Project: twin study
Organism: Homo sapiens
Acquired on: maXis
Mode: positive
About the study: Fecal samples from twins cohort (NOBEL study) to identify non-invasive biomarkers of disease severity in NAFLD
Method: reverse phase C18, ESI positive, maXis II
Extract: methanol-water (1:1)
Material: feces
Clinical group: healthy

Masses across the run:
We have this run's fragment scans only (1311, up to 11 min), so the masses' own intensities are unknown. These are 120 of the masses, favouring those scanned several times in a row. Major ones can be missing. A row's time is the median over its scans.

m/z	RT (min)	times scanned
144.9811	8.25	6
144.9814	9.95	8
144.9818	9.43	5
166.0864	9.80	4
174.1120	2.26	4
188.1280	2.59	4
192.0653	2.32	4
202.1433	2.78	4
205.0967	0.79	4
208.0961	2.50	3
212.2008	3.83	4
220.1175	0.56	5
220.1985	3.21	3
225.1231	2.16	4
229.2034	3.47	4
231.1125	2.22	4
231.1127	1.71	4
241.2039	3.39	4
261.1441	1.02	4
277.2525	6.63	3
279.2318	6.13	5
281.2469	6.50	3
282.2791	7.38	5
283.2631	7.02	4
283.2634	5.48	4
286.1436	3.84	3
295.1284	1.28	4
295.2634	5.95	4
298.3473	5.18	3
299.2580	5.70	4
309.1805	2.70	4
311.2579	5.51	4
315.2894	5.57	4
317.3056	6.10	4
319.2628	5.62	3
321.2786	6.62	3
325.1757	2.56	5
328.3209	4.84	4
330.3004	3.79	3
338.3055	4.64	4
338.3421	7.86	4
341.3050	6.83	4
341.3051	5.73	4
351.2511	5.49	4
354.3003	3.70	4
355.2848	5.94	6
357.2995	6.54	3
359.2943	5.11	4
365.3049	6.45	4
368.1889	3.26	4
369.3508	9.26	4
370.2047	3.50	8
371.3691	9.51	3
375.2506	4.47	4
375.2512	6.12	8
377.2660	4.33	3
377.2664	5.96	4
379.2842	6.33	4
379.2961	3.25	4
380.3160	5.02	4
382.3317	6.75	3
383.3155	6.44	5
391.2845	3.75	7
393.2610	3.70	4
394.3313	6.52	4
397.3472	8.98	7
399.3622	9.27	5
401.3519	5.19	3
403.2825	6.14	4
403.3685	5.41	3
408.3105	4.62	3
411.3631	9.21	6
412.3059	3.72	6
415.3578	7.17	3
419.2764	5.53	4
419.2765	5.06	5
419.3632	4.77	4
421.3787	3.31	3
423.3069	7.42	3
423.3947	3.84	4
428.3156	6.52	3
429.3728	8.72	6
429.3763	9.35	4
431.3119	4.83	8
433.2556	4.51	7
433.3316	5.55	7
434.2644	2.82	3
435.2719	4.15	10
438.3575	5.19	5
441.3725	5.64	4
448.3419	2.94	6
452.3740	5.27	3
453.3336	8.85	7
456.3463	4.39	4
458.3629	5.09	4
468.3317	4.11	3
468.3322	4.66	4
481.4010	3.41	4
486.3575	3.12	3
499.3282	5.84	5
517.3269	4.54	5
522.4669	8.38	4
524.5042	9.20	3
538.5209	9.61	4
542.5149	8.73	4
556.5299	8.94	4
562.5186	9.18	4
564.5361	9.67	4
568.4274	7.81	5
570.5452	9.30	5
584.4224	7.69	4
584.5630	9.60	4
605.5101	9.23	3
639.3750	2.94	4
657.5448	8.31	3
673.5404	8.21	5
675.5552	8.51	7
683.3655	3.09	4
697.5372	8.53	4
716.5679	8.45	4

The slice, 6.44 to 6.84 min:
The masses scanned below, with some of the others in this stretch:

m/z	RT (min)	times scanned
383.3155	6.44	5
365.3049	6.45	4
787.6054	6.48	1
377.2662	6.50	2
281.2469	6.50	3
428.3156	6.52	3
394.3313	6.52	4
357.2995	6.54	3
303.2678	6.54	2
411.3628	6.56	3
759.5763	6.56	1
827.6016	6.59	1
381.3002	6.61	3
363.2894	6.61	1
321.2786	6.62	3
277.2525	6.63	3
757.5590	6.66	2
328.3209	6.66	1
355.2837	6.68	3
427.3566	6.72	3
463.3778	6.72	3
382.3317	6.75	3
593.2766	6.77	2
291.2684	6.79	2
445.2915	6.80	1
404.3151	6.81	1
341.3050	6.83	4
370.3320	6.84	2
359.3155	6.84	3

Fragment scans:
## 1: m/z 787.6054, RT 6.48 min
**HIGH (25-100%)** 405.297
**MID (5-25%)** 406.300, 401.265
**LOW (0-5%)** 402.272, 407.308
C46H84NaO8+; most likely C23H42O4 as [2M+Na]+. No structure assigned. Estimated probability 0.87. Class: Fatty Acyls. Another ion of the same compound would help confirm this.

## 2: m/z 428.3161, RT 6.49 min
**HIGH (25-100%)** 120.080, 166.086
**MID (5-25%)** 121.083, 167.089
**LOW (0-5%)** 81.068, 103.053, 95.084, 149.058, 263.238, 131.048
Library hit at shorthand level: FA 18:2 amide of phenylalanine | C27H41NO3 | [M+H]+. (N-acyl amide).
Annotated peaks: 166.086: C9H12NO2+; 131.048: C9H7O+; 120.080: C8H10N+; 103.053: C8H7+; 95.084: C7H11+

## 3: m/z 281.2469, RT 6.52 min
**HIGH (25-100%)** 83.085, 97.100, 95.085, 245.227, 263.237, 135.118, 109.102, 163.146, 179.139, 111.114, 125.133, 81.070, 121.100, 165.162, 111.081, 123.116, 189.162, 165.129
Ion formula C18H33O2+; adduct and structure open. Estimated probability 1.00. Class: Fatty Acyls.
Annotated peaks: 263.237: C18H31O+ (H2O lost); 165.162: C12H21+ (C6H12O2 lost); 163.146: C12H19+ (C6H14O2 lost); 125.133: C9H17+ (C9H16O2 lost); 123.116: C9H15+ (C9H18O2 lost); 121.100: C9H13+ (C9H20O2 lost); 111.081: C7H11O+ (C11H22O lost); 109.102: C8H13+ (C10H20O2 lost); 97.100: C7H13+ (C11H20O2 lost); 95.085: C7H11+ (C11H22O2 lost); 83.085: C6H11+ (C12H22O2 lost); 81.070: C6H9+

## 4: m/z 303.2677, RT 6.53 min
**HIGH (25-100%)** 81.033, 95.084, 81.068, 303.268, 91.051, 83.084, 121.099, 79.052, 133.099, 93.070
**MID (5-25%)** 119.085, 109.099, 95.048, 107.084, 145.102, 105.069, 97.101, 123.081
Ion formula C21H35O+; adduct and structure open. Estimated probability 1.00.
Annotated peaks: 303.268: precursor; 123.081: C8H11O+ (C13H24 lost); 119.085: C9H11+ (C12H24O lost); 107.084: C8H11+ (C13H24O lost); 105.069: C8H9+ (C13H26O lost); 97.101: C7H13+; 95.084: C7H11+; 95.048: C6H7O+; 93.070: C7H9+; 83.084: C6H11+; 81.068: C6H9+; 81.033: C5H5O+
Ranked candidates for C21H34O [M+H]+: 2-[(8Z,11Z)-heptadeca-8,11-dienyl]furan, CCCCCC=CCC=CCCCCCCCc1ccco1 (11%); other (89%)

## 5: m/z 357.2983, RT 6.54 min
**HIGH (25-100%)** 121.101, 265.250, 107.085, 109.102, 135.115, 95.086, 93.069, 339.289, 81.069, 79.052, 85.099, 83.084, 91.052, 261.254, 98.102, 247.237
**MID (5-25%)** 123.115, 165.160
Level 3: C21H40O4 | [M+H]+ | MG 18:1 or isomer. The chain is known only by its carbons and double bonds. Class: monoacylglycerol.
Annotated peaks: 339.289: C21H39O3+ (H2O lost); 265.250: C18H33O+ (C3H8O3 lost); 135.115: C10H15+; 121.101: C9H13+; 109.102: C8H13+; 107.085: C8H11+; 95.086: C7H11+; 93.069: C7H9+; 83.084: C6H11+; 81.069: C6H9+

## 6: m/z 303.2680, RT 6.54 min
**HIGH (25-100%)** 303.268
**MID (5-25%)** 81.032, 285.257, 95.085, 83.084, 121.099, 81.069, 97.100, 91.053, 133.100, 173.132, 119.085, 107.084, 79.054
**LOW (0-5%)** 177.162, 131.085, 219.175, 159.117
Ion formula C21H35O+; adduct and structure open. Estimated probability 1.00.
Annotated peaks: 303.268: precursor; 285.257: C21H33+ (H2O lost); 177.162: C13H21+ (C8H14O lost); 173.132: C13H17+ (C8H18O lost); 159.117: C12H15+ (C9H20O lost); 133.100: C10H13+ (C11H22O lost); 131.085: C10H11+ (C11H24O lost); 119.085: C9H11+ (C12H24O lost); 107.084: C8H11+ (C13H24O lost); 97.100: C7H13+; 95.085: C7H11+; 91.053: C7H7+; 83.084: C6H11+; 81.069: C6H9+; 81.032: C5H5O+; 79.054: C6H7+

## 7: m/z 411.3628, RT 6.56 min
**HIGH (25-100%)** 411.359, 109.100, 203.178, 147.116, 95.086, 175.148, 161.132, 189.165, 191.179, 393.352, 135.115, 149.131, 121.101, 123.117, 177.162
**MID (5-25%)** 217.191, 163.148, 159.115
Ion formula C29H47O+; adduct and structure open. Estimated probability 1.00. Class: Prenol lipids.
Annotated peaks: 411.359: precursor; 393.352: C29H45+ (H2O lost); 203.178: C15H23+; 191.179: C14H23+; 175.148: C13H19+; 163.148: C12H19+; 161.132: C12H17+; 149.131: C11H17+; 147.116: C11H15+; 123.117: C9H15+; 121.101: C9H13+; 109.100: C8H13+; 95.086: C7H11+

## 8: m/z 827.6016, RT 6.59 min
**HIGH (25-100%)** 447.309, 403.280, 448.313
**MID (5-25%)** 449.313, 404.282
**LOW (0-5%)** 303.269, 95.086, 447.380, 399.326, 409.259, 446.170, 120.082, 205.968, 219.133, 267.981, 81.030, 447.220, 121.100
Tentative composition C46H87N2O6S2+. Another ion of the same compound would help confirm this. Estimated probability 0.56.
Annotated peaks: 303.269: C18H39OS+

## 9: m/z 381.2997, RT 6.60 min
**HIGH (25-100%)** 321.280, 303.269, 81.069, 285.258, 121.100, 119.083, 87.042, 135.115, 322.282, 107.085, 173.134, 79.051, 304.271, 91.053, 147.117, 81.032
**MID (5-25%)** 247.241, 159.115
Tentative composition C23H41O4+. Estimated probability 0.59.
Annotated peaks: 303.269: C21H35O+ (C2H6O3 lost); 285.258: C21H33+; 247.241: C18H31+ (C5H10O4 lost); 147.117: C11H15+; 135.115: C10H15+; 121.100: C9H13+; 107.085: C8H11+; 91.053: C7H7+; 81.069: C6H9+; 81.032: C5H5O+
Ranked candidates for C23H40O4 [M+H]+: Persin, CCCCCC=CCC=CCCCCCCCC(=O)CC(O)COC(C)=O (16%); other (84%)

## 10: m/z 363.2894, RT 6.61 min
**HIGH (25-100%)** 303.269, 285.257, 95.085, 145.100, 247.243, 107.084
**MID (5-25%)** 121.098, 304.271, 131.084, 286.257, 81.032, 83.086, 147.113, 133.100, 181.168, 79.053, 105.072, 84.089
Ion formula C23H39O3+; adduct and structure open. Estimated probability 0.97.
Annotated peaks: 303.269: C21H35O+ (C2H4O2 lost); 285.257: C21H33+ (C2H6O3 lost); 145.100: C11H13+; 133.100: C10H13+; 131.084: C10H11+; 107.084: C8H11+; 95.085: C7H11+; 83.086: C6H11+; 81.032: C5H5O+; 79.053: C6H7+

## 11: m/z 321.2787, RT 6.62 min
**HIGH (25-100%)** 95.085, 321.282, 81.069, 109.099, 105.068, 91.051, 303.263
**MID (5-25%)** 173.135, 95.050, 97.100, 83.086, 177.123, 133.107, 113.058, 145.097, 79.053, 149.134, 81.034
Fragments with one fitting formula: 97.100 C7H13+, 95.085 C7H11+, 83.086 C6H11+, 81.069 C6H9+, 81.034 C5H5O+, 79.053 C6H7+.

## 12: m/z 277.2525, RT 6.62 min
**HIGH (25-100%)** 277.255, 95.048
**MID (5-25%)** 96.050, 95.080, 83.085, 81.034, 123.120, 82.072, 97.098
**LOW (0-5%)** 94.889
Ranked ion formulas (unconfirmed): C19H33O+ 0.72. Under C19H33O+: fragment formulas: 95.048 C6H7O+, 83.085 C6H11+, 81.034 C5H5O+.

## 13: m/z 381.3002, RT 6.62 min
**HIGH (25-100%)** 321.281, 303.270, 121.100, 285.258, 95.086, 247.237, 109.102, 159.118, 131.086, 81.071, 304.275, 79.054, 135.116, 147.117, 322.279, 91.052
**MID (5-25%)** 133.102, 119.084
Fragments with one fitting formula: 147.117 C11H15+, 135.116 C10H15+, 133.102 C10H13+, 121.100 C9H13+, 109.102 C8H13+, 95.086 C7H11+, 79.054 C6H7+.

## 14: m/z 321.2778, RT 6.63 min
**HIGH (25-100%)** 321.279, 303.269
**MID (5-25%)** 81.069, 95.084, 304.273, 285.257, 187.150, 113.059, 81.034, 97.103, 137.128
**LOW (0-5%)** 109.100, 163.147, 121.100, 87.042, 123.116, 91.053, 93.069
Ion formula C21H37O2+; adduct and structure open. Estimated probability 1.00.
Annotated peaks: 321.279: precursor; 303.269: C21H35O+ (H2O lost); 285.257: C21H33+ (2 H2O lost); 163.147: C12H19+ (C9H18O2 lost); 123.116: C9H15+ (C12H22O2 lost); 121.100: C9H13+; 113.059: C6H9O2+; 109.100: C8H13+; 93.069: C7H9+; 81.069: C6H9+; 81.034: C5H5O+

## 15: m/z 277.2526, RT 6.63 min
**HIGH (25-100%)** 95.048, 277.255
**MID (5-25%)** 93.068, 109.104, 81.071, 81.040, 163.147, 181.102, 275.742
Ranked ion formulas (unconfirmed): C19H33O+ 0.66. Under C19H33O+: peaks explained: 163.147 C12H19+, 95.048 C6H7O+.

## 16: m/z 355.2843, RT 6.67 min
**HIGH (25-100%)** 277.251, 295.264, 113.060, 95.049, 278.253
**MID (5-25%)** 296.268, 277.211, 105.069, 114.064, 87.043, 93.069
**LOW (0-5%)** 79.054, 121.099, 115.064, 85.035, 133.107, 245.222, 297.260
C21H39O4+; most likely C21H38O4 as [M+H]+. No structure assigned. Estimated probability 0.92.
Annotated peaks: 295.264: C19H35O2+ (C2H4O2 lost); 277.251: C19H33O+ (C2H6O3 lost); 113.060: C6H9O2+; 105.069: C8H9+; 95.049: C6H7O+; 93.069: C7H9+; 87.043: C4H7O2+; 79.054: C6H7+
Ranked candidates for C21H38O4 [M+H]+: Persenone B, CCCCCCCCCCCCCC=CC(=O)CC(O)COC(C)=O (38%); [(2R,3R,4R)-2-methyl-5-oxo-4-tetradecyloxolan-3-yl] acetate, CCCCCCCCCCCCCCC1C(=O)OC(C)C1OC(C)=O (4%); 7-(2-hydroxytetradecyl)-2,6-dioxabicyclo[3.3.1]nonan-3-one, CCCCCCCCCCCCC(O)CC1CC2CC(CC(=O)O2)O1 (3%); other (55%)

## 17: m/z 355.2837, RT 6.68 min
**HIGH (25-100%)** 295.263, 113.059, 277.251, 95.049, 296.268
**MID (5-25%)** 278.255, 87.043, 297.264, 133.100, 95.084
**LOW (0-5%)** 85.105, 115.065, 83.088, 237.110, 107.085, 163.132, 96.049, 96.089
C21H39O4+; most likely C21H38O4 as [M+H]+. No structure assigned. Estimated probability 0.96.
Annotated peaks: 295.263: C19H35O2+ (C2H4O2 lost); 277.251: C19H33O+ (C2H6O3 lost); 133.100: C10H13+; 113.059: C6H9O2+; 95.084: C7H11+; 95.049: C6H7O+; 87.043: C4H7O2+
Ranked candidates for C21H38O4 [M+H]+: Persenone B, CCCCCCCCCCCCCC=CC(=O)CC(O)COC(C)=O (45%); C=CCCCCCCCC(O)C1CC(OC(C)=O)C(CCCCC)O1 (3%); other (52%)

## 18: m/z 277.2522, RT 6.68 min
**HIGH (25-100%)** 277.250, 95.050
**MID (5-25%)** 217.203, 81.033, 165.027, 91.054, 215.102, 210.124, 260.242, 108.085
Tentative composition C19H33O+. Estimated probability 0.83.
Annotated peaks: 277.250: precursor; 95.050: C6H7O+ (C13H26 lost); 91.054: C7H7+ (C12H26O lost); 81.033: C5H5O+ (C14H28 lost)
Ranked candidates for C19H32O [M+H]+: 2-[(E)-pentadec-1-enyl]furan, CCCCCCCCCCCCCC=Cc1ccco1 (11%); 1-decoxy-4-propan-2-ylbenzene, CCCCCCCCCCOc1ccc(C(C)C)cc1 (7%); other (82%)

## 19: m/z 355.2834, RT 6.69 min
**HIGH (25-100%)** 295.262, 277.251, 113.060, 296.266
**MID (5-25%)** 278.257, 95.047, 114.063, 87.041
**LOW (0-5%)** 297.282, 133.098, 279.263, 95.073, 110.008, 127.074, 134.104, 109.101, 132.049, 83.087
C21H39O4+; most likely C21H38O4 as [M+H]+. No structure assigned. A better scan would help confirm this. Estimated probability 0.89.
Annotated peaks: 295.262: C19H35O2+ (C2H4O2 lost); 277.251: C19H33O+ (C2H6O3 lost); 127.074: C7H11O2+; 113.060: C6H9O2+; 109.101: C8H13+
Ranked candidates for C21H38O4 [M+H]+: Persenone B, CCCCCCCCCCCCCC=CC(=O)CC(O)COC(C)=O (31%); [(2R,3R,4R)-2-methyl-5-oxo-4-tetradecyloxolan-3-yl] acetate, CCCCCCCCCCCCCCC1C(=O)OC(C)C1OC(C)=O (3%); 7-(2-hydroxytetradecyl)-2,6-dioxabicyclo[3.3.1]nonan-3-one, CCCCCCCCCCCCC(O)CC1CC2CC(CC(=O)O2)O1 (3%); other (63%)

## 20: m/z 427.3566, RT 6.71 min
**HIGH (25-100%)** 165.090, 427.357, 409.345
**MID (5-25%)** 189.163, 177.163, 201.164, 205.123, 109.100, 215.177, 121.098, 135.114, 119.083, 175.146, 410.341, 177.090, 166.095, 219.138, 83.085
Ion formula C29H47O2+; adduct and structure open. Estimated probability 0.96.
Annotated peaks: 427.357: precursor; 409.345: C29H45O+ (H2O lost); 219.138: C14H19O2+; 215.177: C16H23+; 205.123: C13H17O2+; 189.163: C14H21+; 177.163: C13H21+; 177.090: C11H13O2+; 175.146: C13H19+; 165.090: C10H13O2+; 109.100: C8H13+; 83.085: C6H11+

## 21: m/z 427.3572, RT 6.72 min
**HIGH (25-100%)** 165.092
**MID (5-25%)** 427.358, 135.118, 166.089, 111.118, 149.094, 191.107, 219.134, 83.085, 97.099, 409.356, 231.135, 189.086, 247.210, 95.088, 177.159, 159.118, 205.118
Ion formula C29H47O2+; adduct and structure open. A better scan would help confirm this.

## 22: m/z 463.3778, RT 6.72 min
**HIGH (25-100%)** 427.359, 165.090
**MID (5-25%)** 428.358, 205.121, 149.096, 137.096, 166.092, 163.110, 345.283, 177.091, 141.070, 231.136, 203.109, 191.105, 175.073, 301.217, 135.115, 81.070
Ion formula C29H51O4+; adduct and structure open. Estimated probability 1.00. Class: Prenol lipids.
Annotated peaks: 231.136: C15H19O2+; 205.121: C13H17O2+; 191.105: C12H15O2+; 177.091: C11H13O2+; 165.090: C10H13O2+; 163.110: C11H15O+; 149.096: C10H13O+; 141.070: C11H9+; 137.096: C9H13O+; 135.115: C10H15+; 81.070: C6H9+

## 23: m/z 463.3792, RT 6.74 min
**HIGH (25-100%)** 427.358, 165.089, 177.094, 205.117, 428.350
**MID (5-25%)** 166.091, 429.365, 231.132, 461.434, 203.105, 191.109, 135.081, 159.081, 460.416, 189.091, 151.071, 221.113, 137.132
Tentative composition C29H51O4+. Much of the strong signal is not assigned to this ion.

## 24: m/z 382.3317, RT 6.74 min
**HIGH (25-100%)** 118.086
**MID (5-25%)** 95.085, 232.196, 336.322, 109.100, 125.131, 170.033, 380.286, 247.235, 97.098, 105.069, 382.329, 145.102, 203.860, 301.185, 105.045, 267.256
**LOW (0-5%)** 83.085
C23H44NO3+; most likely C23H43NO3 as [M+H]+. No structure assigned. Estimated probability 0.98. Class: Carboxylic acids and derivatives.
Annotated peaks: 382.329: precursor; 125.131: C9H17+; 118.086: C5H12NO2+; 109.100: C8H13+; 105.069: C8H9+; 95.085: C7H11+; 83.085: C6H11+

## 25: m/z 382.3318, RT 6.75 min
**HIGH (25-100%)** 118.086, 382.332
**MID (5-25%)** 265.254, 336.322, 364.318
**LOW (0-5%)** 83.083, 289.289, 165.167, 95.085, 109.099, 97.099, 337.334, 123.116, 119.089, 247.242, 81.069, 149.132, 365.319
A weak lead: FA 18:1 amide of norvaline, C23H43NO3, [M+H]+. Estimated probability 0.59.
Annotated peaks: 382.332: precursor; 364.318: C23H42NO2+ (H2O lost); 336.322: C22H42NO+ (CH2O2 lost); 289.289: C21H37+ (C2H7NO3 lost); 118.086: C5H12NO2+

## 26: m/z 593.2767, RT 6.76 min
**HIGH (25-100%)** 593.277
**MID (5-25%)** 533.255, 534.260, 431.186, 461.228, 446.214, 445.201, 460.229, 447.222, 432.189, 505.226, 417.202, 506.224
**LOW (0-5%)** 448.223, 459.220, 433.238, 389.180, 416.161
Tentative composition C35H37N4O5+. Estimated probability 0.64. Class: Tetrapyrroles and derivatives.
Annotated peaks: 593.277: precursor; 533.255: C33H33N4O3+ (C2H4O2 lost); 505.226: C33H31NO4+•; 461.228: C29H33O5+ (C6H4N4 lost); 459.220: C32H29NO2+•; 432.189: C25H26N3O4+ (C10H11NO lost); 417.202: C27H29O4+ (C8H8N4O lost); 389.180: C19H25N4O5+

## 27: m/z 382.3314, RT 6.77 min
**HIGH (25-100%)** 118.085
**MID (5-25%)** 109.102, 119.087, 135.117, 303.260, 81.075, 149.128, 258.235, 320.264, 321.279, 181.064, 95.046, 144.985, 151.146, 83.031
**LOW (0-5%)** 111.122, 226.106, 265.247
C23H44NO3+; most likely C23H43NO3 as [M+H]+. No structure assigned. Estimated probability 0.98. Class: Carboxylic acids and derivatives.
Annotated peaks: 321.279: C21H37O2+ (C2H7NO lost); 151.146: C11H19+; 135.117: C10H15+; 118.085: C5H12NO2+; 109.102: C8H13+

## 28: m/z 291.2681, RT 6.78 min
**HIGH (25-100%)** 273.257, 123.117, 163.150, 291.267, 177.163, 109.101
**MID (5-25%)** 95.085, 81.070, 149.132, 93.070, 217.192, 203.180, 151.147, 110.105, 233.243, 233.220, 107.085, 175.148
Ion formula C20H35O+; adduct and structure open. Estimated probability 1.00.
Annotated peaks: 291.267: precursor; 273.257: C20H33+ (H2O lost); 177.163: C13H21+ (C7H14O lost); 175.148: C13H19+ (C7H16O lost); 151.147: C11H19+ (C9H16O lost); 149.132: C11H17+ (C9H18O lost); 123.117: C9H15+ (C11H20O lost); 109.101: C8H13+ (C12H22O lost); 107.085: C8H11+ (C12H24O lost); 95.085: C7H11+ (C13H24O lost); 93.070: C7H9+ (C13H26O lost); 81.070: C6H9+

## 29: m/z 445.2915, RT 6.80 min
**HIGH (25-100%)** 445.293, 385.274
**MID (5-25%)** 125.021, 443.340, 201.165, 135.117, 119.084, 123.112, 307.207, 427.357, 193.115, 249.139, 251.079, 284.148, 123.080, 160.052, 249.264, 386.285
Fragments with one fitting formula: 135.117 C10H15+, 123.080 C8H11O+.

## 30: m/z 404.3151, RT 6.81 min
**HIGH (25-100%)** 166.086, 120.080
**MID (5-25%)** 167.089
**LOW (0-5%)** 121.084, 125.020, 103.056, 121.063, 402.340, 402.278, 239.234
Elutes with scan 25, and the two masses fit one molecule, C23H43NO3, as [M+H]+ there and [M+Na]+ here. Without that clue: [M+H]+ of Phe-C16:0 (C25H41NO3); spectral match. CCCCCCCCCCCCCCCC(=O)NC(Cc1ccccc1)C(=O)O Could also be FA 16:0 amide of phenylalanine.
Annotated peaks: 166.086: C9H12NO2+; 120.080: C8H10N+

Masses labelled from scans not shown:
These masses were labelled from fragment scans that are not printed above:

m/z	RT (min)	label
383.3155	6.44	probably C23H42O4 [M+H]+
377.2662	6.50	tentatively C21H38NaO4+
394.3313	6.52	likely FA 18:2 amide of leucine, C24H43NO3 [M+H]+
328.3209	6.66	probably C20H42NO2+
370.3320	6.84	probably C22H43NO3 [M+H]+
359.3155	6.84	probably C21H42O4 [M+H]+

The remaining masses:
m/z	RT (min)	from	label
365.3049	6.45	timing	probably [M+H-H2O]+ of the molecule that gives 383.3155 (C23H42O4)
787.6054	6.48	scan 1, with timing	probably [2M+Na]+ of the molecule that gives 383.3155 (C23H42O4)
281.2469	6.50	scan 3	C18H33O2+
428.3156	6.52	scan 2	putatively FA 18:2 amide of phenylalanine, C27H41NO3 [M+H]+
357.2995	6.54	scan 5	tentatively MG 18:1 or an isomer, C21H40O4 [M+H]+
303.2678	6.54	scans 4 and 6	C21H35O+
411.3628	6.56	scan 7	C29H47O+
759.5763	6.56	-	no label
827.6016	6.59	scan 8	tentatively C46H87N2O6S2+
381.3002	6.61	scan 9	tentatively C23H41O4+
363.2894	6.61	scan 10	C23H39O3+
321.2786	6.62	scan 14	C21H37O2+
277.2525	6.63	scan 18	tentatively C19H33O+
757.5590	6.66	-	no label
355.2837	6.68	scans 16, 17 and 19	probably C21H38O4 [M+H]+
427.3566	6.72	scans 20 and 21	C29H47O2+
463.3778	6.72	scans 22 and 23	C29H51O4+
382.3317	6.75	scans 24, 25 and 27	tentatively FA 18:1 amide of norvaline, C23H43NO3 [M+H]+
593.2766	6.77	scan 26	tentatively C35H37N4O5+
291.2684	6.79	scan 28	C20H35O+
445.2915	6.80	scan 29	no label
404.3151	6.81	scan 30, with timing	putatively Phe-C16:0 or an isomer, C25H41NO3 [M+H]+, though it may just be [M+Na]+ of the molecule that gives 382.3317 (tentatively FA 18:1 amide of norvaline)
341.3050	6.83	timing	probably [M+H-H2O]+ of the molecule that gives 359.3155 (C21H42O4)

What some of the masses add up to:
- At 6.44 min, 3 masses probably come from one molecule, C23H42O4: 383.3155 [M+H]+, 365.3049 [M+H-H2O]+ and 787.6054 [2M+Na]+.
- At 6.84 min, 2 masses probably come from one molecule, C21H42O4: 359.3155 [M+H]+ and 341.3050 [M+H-H2O]+.